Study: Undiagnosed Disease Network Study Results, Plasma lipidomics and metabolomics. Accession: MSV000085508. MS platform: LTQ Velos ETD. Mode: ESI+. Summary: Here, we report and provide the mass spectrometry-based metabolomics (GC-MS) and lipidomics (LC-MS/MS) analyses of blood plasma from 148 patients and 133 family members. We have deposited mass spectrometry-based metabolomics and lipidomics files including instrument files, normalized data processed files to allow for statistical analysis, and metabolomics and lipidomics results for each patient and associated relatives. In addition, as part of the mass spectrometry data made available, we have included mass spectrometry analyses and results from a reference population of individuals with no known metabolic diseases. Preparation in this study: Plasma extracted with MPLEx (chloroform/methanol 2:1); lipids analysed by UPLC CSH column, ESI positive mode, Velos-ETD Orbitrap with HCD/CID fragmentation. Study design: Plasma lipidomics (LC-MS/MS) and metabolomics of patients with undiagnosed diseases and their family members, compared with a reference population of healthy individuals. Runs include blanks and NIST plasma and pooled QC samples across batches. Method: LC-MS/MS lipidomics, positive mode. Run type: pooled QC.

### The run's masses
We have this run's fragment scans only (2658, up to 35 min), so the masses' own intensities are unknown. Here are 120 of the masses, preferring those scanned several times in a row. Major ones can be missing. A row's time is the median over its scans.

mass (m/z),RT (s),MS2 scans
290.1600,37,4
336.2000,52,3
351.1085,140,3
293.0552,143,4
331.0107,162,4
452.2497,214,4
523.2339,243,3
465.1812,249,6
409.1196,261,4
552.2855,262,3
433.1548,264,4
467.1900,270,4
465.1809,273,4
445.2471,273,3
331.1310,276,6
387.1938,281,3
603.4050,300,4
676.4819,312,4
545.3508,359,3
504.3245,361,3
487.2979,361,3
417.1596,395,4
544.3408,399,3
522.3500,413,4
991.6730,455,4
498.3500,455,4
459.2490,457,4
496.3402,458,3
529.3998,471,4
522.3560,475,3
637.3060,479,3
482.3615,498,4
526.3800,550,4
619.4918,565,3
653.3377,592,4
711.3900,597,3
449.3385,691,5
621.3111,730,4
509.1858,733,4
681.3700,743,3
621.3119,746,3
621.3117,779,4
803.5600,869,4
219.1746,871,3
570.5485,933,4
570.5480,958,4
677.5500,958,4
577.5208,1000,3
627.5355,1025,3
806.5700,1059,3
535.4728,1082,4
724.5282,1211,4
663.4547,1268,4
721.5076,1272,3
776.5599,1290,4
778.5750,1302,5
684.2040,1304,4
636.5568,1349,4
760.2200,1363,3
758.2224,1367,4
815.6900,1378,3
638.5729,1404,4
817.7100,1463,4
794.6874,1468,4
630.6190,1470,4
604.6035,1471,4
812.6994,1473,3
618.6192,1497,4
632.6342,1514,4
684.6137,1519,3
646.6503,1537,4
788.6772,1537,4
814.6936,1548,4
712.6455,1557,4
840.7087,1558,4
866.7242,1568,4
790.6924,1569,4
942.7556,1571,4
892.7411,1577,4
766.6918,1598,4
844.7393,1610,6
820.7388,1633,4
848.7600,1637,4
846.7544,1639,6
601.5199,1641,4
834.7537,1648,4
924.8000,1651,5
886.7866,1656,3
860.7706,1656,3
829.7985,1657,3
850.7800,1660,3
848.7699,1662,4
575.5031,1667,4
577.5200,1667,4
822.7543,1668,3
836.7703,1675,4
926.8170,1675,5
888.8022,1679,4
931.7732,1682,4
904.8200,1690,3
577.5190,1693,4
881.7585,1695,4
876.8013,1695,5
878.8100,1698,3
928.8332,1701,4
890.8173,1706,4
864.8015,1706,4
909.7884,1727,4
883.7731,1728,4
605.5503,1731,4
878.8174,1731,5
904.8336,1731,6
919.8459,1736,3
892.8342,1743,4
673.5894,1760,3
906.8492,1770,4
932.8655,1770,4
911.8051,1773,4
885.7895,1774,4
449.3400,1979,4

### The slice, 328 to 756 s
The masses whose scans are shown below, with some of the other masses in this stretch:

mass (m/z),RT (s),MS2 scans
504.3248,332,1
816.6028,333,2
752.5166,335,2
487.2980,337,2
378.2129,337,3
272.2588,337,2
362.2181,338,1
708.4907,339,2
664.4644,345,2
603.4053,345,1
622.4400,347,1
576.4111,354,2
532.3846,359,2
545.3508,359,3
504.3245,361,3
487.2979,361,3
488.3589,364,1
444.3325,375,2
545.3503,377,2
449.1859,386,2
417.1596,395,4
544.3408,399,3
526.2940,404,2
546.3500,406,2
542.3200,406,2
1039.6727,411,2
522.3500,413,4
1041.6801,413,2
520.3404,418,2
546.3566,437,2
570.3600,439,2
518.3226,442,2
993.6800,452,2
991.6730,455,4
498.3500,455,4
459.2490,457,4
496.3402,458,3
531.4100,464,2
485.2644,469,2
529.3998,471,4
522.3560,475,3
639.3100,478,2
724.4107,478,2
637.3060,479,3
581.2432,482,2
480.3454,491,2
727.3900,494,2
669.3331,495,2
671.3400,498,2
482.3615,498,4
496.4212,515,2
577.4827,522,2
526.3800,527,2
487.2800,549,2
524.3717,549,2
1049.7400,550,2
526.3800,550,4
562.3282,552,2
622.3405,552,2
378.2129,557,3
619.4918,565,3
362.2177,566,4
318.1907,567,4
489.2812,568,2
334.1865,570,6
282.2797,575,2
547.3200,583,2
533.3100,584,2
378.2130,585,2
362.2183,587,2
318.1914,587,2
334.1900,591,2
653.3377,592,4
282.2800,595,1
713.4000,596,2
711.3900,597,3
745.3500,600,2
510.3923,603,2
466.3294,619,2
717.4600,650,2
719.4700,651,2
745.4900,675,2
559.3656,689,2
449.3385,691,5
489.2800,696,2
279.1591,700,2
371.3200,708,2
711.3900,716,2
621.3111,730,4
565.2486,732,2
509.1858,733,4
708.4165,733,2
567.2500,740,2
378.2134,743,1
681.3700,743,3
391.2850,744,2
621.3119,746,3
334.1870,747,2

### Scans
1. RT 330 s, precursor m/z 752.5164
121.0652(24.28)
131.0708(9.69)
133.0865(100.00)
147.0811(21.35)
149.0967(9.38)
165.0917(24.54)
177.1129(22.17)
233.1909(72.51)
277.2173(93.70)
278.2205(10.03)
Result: [M+NH4]+ of C38H70O13; a weak lead is CCCCCCCCc1ccc(OCCOCCOCCOCCOCCOCCOCCOCCOCCOCCOCCOCCO)cc1 or something close to it.
Assigned peaks: 277.2173 C18H29O2+; 233.1909 C16H25O+; 177.1129 C8H17O4+; 165.0917 C10H13O2+; 149.0967 C10H13O+; 147.0811 C10H11O+; 133.0865 C6H13O3+; 131.0708 C6H11O3+; 121.0652 C8H9O+
Candidates for C38H70O13 [M+NH4]+, with the chance of each: CCCCCCCCc1ccc(OCCOCCOCCOCCOCCOCCOCCOCCOCCOCCOCCOCCO)cc1 0.23; CC(C)(C)CC(C)(C)c1ccc(OCCOCCOCCOCCOCCOCCOCCOCCOCCOCCOCCOCCO)cc1 0.23; other 0.54

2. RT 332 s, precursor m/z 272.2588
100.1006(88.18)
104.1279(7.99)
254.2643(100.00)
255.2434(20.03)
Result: Composition C16H34NO2+; not identified further. This scan alone may not settle the call. Much of the strong signal is not assigned to this ion.

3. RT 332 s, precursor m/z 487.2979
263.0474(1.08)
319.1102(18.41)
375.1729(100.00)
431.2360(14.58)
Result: [M+H]+ of C29H43O4P; best candidate, uncertain: CC(C)(C)c1cc2c(c(C(C)(C)C)c1)OP(=O)(O)Oc1c(cc(C(C)(C)C)cc1C(C)(C)C)C2. Class: Organic phosphoric acids and derivatives.
Assigned peaks: 431.2360 C25H36O4P+; 375.1729 C21H28O4P+; 319.1102 C17H20O4P+
Candidates for C29H43O4P [M+H]+, with the chance of each: CC(C)(C)c1cc2c(c(C(C)(C)C)c1)OP(=O)(O)Oc1c(cc(C(C)(C)C)cc1C(C)(C)C)C2 0.54; CC(C)(C)c1ccc2c(C(C)(C)C)c1Cc1c(C(C)(C)C)ccc(c1C(C)(C)C)OP(=O)(O)O2 0.04; COP1(=O)Oc2c(cc(C(C)(C)C)cc2C(C)(C)C)-c2cc(C(C)(C)C)cc(C(C)(C)C)c2O1 0.04; CC(C)(C)c1cc2c(c(C(C)(C)C)c1)Cc1c(cc(C(C)(C)C)cc1C(C)(C)C)OP(=O)(O)O2 0.04; other 0.34

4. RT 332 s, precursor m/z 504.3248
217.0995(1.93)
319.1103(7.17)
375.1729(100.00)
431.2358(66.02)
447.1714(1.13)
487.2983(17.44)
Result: Elutes with scan 3, and together they fit one molecule, C29H43O4P, as [M+H]+ there and [M+NH4]+ here. The ion is then C29H47NO4P+.
Assigned peaks: 487.2983 C29H44O4P+; 431.2358 C25H36O4P+; 375.1729 C21H28O4P+; 319.1103 C17H20O4P+
Candidates for C29H43O4P [M+NH4]+, with the chance of each: CC(C)(C)c1cc2c(c(C(C)(C)C)c1)OP(=O)(O)Oc1c(cc(C(C)(C)C)cc1C(C)(C)C)C2 0.47; other 0.53

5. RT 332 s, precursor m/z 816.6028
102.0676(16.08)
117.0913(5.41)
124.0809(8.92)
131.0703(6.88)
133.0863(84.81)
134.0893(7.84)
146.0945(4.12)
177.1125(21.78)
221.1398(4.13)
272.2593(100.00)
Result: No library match. Formula: undetermined. Small ions: 133.0863 C6H13O3+, 117.0913 C6H13O2+. Possible markers: 133.0863 (polyethylene glycol unit).

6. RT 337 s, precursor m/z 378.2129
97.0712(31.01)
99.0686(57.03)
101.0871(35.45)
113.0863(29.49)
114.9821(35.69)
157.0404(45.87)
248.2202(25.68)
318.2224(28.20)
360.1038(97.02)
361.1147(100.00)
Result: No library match. Formula: undetermined.

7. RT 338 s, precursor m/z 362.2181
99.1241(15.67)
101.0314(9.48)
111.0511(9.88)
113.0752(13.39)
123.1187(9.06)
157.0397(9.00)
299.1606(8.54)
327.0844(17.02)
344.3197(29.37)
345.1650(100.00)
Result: Composition C17H32NO7+; not identified further. This scan alone may not settle the call. Much of the strong signal is not assigned to this ion.

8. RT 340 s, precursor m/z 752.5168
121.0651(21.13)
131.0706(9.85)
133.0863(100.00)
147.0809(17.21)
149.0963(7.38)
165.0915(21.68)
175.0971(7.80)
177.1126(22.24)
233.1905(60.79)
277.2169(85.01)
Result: [M+NH4]+ of C38H70O13; a weak lead is CC(C)(C)CC(C)(C)c1ccc(OCCOCCOCCOCCOCCOCCOCCOCCOCCOCCOCCOCCO)cc1 or something close to it.
Assigned peaks: 277.2169 C18H29O2+; 233.1905 C16H25O+; 177.1126 C8H17O4+; 175.0971 C8H15O4+; 165.0915 C10H13O2+; 149.0963 C10H13O+; 147.0809 C10H11O+; 133.0863 C6H13O3+; 131.0706 C6H11O3+; 121.0651 C8H9O+
Candidates for C38H70O13 [M+NH4]+, with the chance of each: CC(C)(C)CC(C)(C)c1ccc(OCCOCCOCCOCCOCCOCCOCCOCCOCCOCCOCCOCCO)cc1 0.42; CCCCCCCCc1ccc(OCCOCCOCCOCCOCCOCCOCCOCCOCCOCCOCCOCCO)cc1 0.17; other 0.41

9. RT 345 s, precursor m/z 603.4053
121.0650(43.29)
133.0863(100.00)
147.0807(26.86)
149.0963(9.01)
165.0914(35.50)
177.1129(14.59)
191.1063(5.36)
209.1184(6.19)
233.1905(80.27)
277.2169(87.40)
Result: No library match. Formula: undetermined. Small ions: 149.0963 C10H13O+, 133.0863 C6H13O3+, 121.0650 C8H9O+. Possible markers: 133.0863 (polyethylene glycol unit).

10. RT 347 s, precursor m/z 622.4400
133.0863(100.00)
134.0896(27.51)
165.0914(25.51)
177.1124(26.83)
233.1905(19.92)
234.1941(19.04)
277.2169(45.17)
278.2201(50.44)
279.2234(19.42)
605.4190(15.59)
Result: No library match. Formula: undetermined. Small ions: 133.0863 C6H13O3+. Possible markers: 133.0863 (polyethylene glycol unit).

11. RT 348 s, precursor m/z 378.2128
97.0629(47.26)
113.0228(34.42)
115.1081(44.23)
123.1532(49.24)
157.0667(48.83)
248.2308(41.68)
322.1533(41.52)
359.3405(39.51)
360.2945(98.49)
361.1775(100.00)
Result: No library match. Formula: undetermined. Small ions: 113.0228 C5H5O3+.

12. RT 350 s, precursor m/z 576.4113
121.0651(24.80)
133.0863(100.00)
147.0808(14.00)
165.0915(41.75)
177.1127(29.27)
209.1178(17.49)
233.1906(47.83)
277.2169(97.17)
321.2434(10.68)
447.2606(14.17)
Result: [M+NH4]+ of C30H54O9; best candidate, uncertain: Anapoe-X-114, CC(C)(C)CC(C)(C)c1ccc(OCCOCCOCCOCCOCCOCCOCCOCCO)cc1. Class: Benzene and substituted derivatives.
Assigned peaks: 447.2606 C22H39O9+; 277.2169 C18H29O2+; 233.1906 C16H25O+; 209.1178 C12H17O3+; 177.1127 C8H17O4+; 165.0915 C10H13O2+; 147.0808 C10H11O+; 133.0863 C6H13O3+; 121.0651 C8H9O+
Candidates for C30H54O9 [M+NH4]+, with the chance of each: Anapoe-X-114, CC(C)(C)CC(C)(C)c1ccc(OCCOCCOCCOCCOCCOCCOCCOCCO)cc1 0.61; other 0.39

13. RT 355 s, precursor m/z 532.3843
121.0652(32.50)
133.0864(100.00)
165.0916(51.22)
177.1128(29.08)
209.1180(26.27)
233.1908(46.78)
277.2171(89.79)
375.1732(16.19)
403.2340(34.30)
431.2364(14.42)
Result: [M+NH4]+ of C28H50O8, probably CC(C)(C)CC(C)(C)c1ccc(OCCOCCOCCOCCOCCOCCOCCO)cc1. Class: Benzene and substituted derivatives.
Assigned peaks: 403.2340 C20H35O8+ (piece *c1ccc(OCCOCCOCCOCCOCCOCCOCCO)cc1); 277.2171 C18H29O2+ (piece *CCOCCOc1ccc(C(C)(C)CC(C)(C)C)cc1); 233.1908 C16H25O+ (piece *CCOc1ccc(C(C)(C)CC(C)(C)C)cc1); 209.1180 C12H17O3+; 165.0916 C10H13O2+; 121.0652 C8H9O+
Candidates for C28H50O8 [M+NH4]+, with the chance of each: CC(C)(C)CC(C)(C)c1ccc(OCCOCCOCCOCCOCCOCCOCCO)cc1 0.73; other 0.27

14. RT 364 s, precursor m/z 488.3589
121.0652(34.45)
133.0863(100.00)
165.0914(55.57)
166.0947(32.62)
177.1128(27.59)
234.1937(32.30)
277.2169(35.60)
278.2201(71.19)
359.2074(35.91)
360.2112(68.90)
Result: [M+NH4]+ of C26H46O7; best candidate, uncertain: CC(C)(C)CC(C)(C)c1ccc(OCCOCCOCCOCCOCCOCCO)cc1.

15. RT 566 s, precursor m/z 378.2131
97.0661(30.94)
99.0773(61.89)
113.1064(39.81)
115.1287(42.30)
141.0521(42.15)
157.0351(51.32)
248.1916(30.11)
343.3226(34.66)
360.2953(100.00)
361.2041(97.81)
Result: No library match. Formula: undetermined.

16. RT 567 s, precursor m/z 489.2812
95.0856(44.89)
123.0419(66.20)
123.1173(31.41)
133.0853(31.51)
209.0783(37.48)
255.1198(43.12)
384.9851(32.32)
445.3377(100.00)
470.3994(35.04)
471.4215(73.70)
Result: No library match. Formula: undetermined. Small ions: 123.1173 C9H15+, 95.0856 C7H11+.

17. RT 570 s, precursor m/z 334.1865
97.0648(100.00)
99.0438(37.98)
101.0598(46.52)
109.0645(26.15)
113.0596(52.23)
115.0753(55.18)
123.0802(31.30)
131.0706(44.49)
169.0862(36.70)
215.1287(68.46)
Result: Tentative composition C15H28NO7+. This spectrum alone may not be enough to confirm it.
Assigned peaks: 215.1287 C11H19O4+; 169.0862 C9H13O3+; 131.0706 C6H11O3+; 123.0802 C8H11O+; 115.0753 C6H11O2+; 113.0596 C6H9O2+; 109.0645 C7H9O+; 101.0598 C5H9O2+; 99.0438 C5H7O2+; 97.0648 C6H9O+

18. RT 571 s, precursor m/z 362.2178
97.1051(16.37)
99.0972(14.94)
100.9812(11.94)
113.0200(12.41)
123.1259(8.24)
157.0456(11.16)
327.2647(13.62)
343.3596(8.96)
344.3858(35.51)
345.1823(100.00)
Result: Composition C17H32NO7+; not identified further. This scan alone may not settle the call. Much of the strong signal is not assigned to this ion.

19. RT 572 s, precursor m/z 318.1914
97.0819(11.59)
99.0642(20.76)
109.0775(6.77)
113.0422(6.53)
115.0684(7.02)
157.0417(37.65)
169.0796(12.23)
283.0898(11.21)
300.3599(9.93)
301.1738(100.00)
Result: Composition C15H28NO6+; not identified further. This scan alone may not settle the call. Much of the strong signal is not assigned to this ion.

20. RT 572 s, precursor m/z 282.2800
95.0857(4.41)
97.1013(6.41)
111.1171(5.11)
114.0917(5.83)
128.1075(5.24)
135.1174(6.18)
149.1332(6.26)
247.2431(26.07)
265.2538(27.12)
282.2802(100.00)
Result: A weak lead: FA 18:1 amide, C18H35NO, [M+H]+.
Assigned peaks: 282.2802 C18H36NO+ (precursor); 265.2538 C18H33O+; 247.2431 C18H31+; 149.1332 C11H17+; 135.1174 C10H15+; 128.1075 C7H14NO+; 114.0917 C6H12NO+; 111.1171 C8H15+; 97.1013 C7H13+; 95.0857 C7H11+

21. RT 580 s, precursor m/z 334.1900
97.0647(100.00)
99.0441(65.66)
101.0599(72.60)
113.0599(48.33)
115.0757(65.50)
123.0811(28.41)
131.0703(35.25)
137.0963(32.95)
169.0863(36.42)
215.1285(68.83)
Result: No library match. Formula: undetermined. Small ions: 137.0963 C9H13O+, 131.0703 C6H11O3+, 123.0811 C8H11O+, 115.0757 C6H11O2+, 113.0599 C6H9O2+, 101.0599 C5H9O2+, 99.0441 C5H7O2+.

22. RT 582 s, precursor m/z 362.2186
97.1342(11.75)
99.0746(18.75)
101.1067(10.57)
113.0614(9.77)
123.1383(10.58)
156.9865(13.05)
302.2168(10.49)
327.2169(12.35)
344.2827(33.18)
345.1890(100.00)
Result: Tentative composition C17H32NO7+. This scan alone may not settle the call.

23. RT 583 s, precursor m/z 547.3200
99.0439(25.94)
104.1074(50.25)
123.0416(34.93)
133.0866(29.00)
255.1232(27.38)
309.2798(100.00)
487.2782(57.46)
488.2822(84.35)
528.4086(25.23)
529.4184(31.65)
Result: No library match. Formula: undetermined. Small ions: 133.0866 C6H13O3+, 104.1074 C5H14NO+. Possible markers: 133.0866 (polyethylene glycol unit), 104.1074 (choline).

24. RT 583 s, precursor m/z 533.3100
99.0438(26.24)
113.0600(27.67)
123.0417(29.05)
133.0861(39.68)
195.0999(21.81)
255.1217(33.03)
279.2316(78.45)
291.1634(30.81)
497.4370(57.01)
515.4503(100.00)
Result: Tentative composition C30H45O8+. This scan alone may not settle the call.

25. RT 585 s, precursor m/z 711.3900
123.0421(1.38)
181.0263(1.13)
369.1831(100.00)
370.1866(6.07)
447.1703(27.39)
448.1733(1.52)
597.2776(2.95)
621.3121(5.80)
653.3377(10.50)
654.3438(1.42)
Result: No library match. Formula: undetermined.

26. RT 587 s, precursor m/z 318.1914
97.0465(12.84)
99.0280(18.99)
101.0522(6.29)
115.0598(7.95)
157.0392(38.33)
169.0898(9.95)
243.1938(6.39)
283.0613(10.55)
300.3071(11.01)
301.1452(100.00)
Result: Composition C15H28NO6+; not identified further. This scan alone may not settle the call. Much of the strong signal is not assigned to this ion.

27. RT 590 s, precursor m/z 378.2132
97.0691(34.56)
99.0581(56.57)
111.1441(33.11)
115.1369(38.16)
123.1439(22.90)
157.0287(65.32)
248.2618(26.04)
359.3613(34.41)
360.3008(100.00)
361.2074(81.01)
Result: Tentative composition C17H32NO8+. This scan alone may not settle the call. Much of the strong signal is not assigned to this ion.

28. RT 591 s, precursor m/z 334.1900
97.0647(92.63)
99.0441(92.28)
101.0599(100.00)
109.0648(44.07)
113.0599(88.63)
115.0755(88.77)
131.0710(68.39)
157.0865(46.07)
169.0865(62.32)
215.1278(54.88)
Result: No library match. Formula: undetermined. Small ions: 157.0865 C8H13O3+, 131.0710 C6H11O3+, 115.0755 C6H11O2+, 113.0599 C6H9O2+, 109.0648 C7H9O+, 101.0599 C5H9O2+, 99.0441 C5H7O2+.

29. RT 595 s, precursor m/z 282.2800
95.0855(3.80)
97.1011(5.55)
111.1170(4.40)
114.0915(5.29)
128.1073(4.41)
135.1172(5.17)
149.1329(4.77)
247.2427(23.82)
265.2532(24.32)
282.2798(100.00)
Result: A weak lead: FA 18:1 amide, C18H35NO, [M+H]+.
Assigned peaks: 282.2798 C18H36NO+ (precursor); 265.2532 C18H33O+; 247.2427 C18H31+; 149.1329 C11H17+; 135.1172 C10H15+; 128.1073 C7H14NO+; 114.0915 C6H12NO+; 111.1170 C8H15+; 97.1011 C7H13+; 95.0855 C7H11+

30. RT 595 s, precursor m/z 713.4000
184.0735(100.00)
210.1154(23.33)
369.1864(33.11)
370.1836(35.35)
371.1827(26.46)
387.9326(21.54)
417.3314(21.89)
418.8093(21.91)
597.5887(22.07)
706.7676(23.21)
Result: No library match. Ranked ion formulas (unconfirmed): C37H58N2NaO10+, score 0.08.

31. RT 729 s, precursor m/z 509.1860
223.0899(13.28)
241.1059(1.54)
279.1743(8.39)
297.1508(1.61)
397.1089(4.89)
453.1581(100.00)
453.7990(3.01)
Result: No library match. Ranked ion formulas (unconfirmed): C26H29N4O5S+, score 0.10.

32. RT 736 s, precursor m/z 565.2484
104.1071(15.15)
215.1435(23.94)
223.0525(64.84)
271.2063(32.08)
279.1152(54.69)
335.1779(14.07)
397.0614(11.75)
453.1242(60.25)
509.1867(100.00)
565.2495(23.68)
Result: Tentative composition C29H43O7P2+.
Assigned peaks: 565.2495 C29H43O7P2+ (precursor); 509.1867 C25H35O7P2+; 453.1242 C21H27O7P2+; 397.0614 C17H19O7P2+; 335.1779 C19H28O3P+; 279.1152 C15H20O3P+; 271.2063 C19H27O+; 223.0525 C11H12O3P+; 215.1435 C15H19O+

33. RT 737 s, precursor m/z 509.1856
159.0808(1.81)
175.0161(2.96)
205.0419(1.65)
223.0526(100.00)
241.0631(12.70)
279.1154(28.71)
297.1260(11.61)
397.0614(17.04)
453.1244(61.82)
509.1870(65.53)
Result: Reads as metal adduct ion.

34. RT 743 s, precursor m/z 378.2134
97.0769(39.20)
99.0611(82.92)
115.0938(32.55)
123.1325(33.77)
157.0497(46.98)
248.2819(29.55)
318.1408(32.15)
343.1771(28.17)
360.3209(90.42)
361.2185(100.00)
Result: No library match. Formula: undetermined. Losses from the precursor: H2O + NH3 to 343.1771. Small ions: 97.0769 C5H9N2+.

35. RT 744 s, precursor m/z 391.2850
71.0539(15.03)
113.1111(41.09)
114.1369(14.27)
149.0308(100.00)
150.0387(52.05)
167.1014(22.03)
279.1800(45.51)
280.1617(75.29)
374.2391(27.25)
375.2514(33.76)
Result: Tentative composition C24H39O4+. This scan alone may not settle the call. Much of the strong signal is not assigned to this ion.

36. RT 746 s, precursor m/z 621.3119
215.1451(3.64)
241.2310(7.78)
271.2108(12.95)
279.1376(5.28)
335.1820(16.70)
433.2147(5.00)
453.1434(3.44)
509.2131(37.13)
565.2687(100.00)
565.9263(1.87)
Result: Composition C33H51O7P2+; not identified further. This scan alone may not settle the call. Much of the strong signal is not assigned to this ion.

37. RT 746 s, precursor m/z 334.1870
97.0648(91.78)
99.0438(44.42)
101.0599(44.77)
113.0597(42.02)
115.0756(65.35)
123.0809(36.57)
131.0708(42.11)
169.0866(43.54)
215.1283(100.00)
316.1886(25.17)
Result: Tentative composition C15H28NO7+. This spectrum alone may not be enough to confirm it.
Assigned peaks: 215.1283 C11H19O4+; 169.0866 C9H13O3+; 131.0708 C6H11O3+; 123.0809 C8H11O+; 115.0756 C6H11O2+; 113.0597 C6H9O2+; 101.0599 C5H9O2+; 99.0438 C5H7O2+; 97.0648 C6H9O+

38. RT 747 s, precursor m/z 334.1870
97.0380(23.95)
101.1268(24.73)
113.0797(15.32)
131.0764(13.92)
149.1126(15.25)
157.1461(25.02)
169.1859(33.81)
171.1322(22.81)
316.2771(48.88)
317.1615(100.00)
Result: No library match. Formula: undetermined. Losses from the precursor: NH3 to 317.1615.

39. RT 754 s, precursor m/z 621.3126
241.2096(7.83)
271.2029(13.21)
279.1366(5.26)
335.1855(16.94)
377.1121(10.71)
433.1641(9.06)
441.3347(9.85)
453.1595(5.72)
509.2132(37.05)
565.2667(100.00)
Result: Composition C33H51O7P2+; not identified further. This scan alone may not settle the call.

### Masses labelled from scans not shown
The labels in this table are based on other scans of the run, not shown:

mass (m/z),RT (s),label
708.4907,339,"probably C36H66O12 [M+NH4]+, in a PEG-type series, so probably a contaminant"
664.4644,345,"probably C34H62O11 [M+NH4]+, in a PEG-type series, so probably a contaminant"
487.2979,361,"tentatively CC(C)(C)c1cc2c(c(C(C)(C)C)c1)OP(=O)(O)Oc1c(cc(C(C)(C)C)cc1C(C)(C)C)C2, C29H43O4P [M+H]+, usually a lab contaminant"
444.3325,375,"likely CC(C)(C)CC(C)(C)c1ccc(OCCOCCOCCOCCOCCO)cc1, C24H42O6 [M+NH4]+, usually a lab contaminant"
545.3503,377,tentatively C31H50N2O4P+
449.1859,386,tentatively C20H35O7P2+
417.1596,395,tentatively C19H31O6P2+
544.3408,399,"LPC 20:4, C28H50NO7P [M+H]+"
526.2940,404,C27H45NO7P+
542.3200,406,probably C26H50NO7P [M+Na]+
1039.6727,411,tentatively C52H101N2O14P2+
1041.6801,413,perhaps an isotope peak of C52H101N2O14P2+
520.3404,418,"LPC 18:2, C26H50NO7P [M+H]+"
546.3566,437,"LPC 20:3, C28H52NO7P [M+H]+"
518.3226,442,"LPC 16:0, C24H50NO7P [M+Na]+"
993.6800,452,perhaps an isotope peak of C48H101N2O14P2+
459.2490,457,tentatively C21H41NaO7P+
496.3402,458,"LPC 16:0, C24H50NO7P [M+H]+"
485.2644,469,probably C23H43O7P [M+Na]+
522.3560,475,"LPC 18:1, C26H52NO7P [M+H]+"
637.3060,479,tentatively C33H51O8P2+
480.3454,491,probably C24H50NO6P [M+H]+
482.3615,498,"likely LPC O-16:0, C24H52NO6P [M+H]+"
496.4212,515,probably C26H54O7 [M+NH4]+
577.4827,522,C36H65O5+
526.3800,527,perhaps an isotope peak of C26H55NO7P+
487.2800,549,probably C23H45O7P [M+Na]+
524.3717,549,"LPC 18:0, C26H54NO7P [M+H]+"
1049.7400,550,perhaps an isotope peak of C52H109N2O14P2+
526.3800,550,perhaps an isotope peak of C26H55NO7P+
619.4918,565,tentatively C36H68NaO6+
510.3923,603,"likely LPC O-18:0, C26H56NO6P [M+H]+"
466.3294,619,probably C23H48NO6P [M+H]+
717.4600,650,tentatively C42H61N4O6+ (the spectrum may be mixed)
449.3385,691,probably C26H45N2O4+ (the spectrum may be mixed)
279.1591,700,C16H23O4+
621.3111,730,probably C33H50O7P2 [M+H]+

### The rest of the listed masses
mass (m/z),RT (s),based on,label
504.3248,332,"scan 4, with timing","probably [M+NH4]+ of the molecule that gives 487.2980 (C29H43O4P), usually a lab contaminant"
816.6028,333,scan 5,unknown
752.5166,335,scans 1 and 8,"tentatively CCCCCCCCc1ccc(OCCOCCOCCOCCOCCOCCOCCOCCOCCOCCOCCOCCO)cc1 or an isomer, C38H70O13 [M+NH4]+, usually a lab contaminant"
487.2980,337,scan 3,"tentatively CC(C)(C)c1cc2c(c(C(C)(C)C)c1)OP(=O)(O)Oc1c(cc(C(C)(C)C)cc1C(C)(C)C)C2, C29H43O4P [M+H]+, usually a lab contaminant"
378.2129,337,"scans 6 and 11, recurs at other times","unknown (perhaps background, or a peak's tail)"
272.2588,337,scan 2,probably C16H34NO2+ (the spectrum may be mixed)
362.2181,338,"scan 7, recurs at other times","probably C17H32NO7+ (the spectrum may be mixed) (perhaps background, or a peak's tail)"
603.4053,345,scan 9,unknown
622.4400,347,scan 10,unknown
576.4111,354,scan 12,"tentatively Anapoe-X-114, C30H54O9 [M+NH4]+, usually a lab contaminant"
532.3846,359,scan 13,"likely CC(C)(C)CC(C)(C)c1ccc(OCCOCCOCCOCCOCCOCCOCCO)cc1, C28H50O8 [M+NH4]+, usually a lab contaminant"
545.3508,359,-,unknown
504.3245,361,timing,"probably [M+NH4]+ of the molecule that gives 487.2979 (C29H43O4P), usually a lab contaminant"
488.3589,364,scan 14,"tentatively CC(C)(C)CC(C)(C)c1ccc(OCCOCCOCCOCCOCCOCCO)cc1, C26H46O7 [M+NH4]+, usually a lab contaminant"
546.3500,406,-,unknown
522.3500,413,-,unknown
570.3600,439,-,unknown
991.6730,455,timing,probably [2M+H]+ of the molecule that gives 496.3402 (LPC 16:0)
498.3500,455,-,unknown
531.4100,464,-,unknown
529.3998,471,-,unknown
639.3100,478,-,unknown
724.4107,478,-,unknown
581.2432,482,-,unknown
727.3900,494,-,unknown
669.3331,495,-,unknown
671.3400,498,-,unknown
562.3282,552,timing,probably [M+K]+ of the molecule that gives 524.3717 (LPC 18:0)
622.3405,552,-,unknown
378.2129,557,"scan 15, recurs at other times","unknown (perhaps background, or a peak's tail)"
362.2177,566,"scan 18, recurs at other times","probably C17H32NO7+ (the spectrum may be mixed) (perhaps background, or a peak's tail)"
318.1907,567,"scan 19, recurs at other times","probably C15H28NO6+ (the spectrum may be mixed) (perhaps background, or a peak's tail)"
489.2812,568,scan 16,unknown
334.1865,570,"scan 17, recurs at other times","tentatively C15H28NO7+ (perhaps background, or a peak's tail)"
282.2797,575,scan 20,"tentatively FA 18:1 amide, C18H35NO [M+H]+, usually a lab contaminant"
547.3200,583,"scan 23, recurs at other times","unknown (perhaps background, or a peak's tail)"
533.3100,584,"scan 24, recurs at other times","tentatively C30H45O8+ (perhaps background, or a peak's tail)"
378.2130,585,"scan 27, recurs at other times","tentatively C17H32NO8+ (the spectrum may be mixed) (perhaps background, or a peak's tail)"
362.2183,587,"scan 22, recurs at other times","tentatively C17H32NO7+ (perhaps background, or a peak's tail)"
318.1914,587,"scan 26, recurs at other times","probably C15H28NO6+ (the spectrum may be mixed) (perhaps background, or a peak's tail)"
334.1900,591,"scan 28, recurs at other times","unknown (perhaps background, or a peak's tail)"
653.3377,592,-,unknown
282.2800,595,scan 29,"tentatively FA 18:1 amide, C18H35NO [M+H]+, usually a lab contaminant"
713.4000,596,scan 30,unknown
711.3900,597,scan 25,unknown
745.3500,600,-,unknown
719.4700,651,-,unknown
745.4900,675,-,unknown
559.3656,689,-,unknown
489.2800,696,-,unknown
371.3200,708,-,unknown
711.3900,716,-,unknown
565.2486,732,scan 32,tentatively C29H43O7P2+
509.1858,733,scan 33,probably a metal adduct ion
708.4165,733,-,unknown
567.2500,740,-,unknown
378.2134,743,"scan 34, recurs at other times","unknown (perhaps background, or a peak's tail)"
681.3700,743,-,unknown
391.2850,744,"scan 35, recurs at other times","tentatively C24H39O4+ (the spectrum may be mixed) (perhaps background, or a peak's tail)"
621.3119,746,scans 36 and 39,probably C33H51O7P2+ (the spectrum may be mixed)
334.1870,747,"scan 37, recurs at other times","tentatively C15H28NO7+ (perhaps background, or a peak's tail)"

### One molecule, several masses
- At 337 s, 2 masses probably come from one molecule, tentatively CC(C)(C)c1cc2c(c(C(C)(C)C)c1)OP(=O)(O)Oc1c(cc(C(C)(C)C)cc1C(C)(C)C)C2 (C29H43O4P), usually a lab contaminant: 487.2980 [M+H]+ and 504.3248 [M+NH4]+.
- At 361 s, 2 masses probably come from one molecule, tentatively CC(C)(C)c1cc2c(c(C(C)(C)C)c1)OP(=O)(O)Oc1c(cc(C(C)(C)C)cc1C(C)(C)C)C2 (C29H43O4P), usually a lab contaminant: 487.2979 [M+H]+ and 504.3245 [M+NH4]+.
- At 458 s, 2 masses probably come from one molecule, LPC 16:0 (C24H50NO7P): 496.3402 [M+H]+ and 991.6730 [2M+H]+.
- At 549 s, 2 masses probably come from one molecule, LPC 18:0 (C26H54NO7P): 524.3717 [M+H]+ and 562.3282 [M+K]+.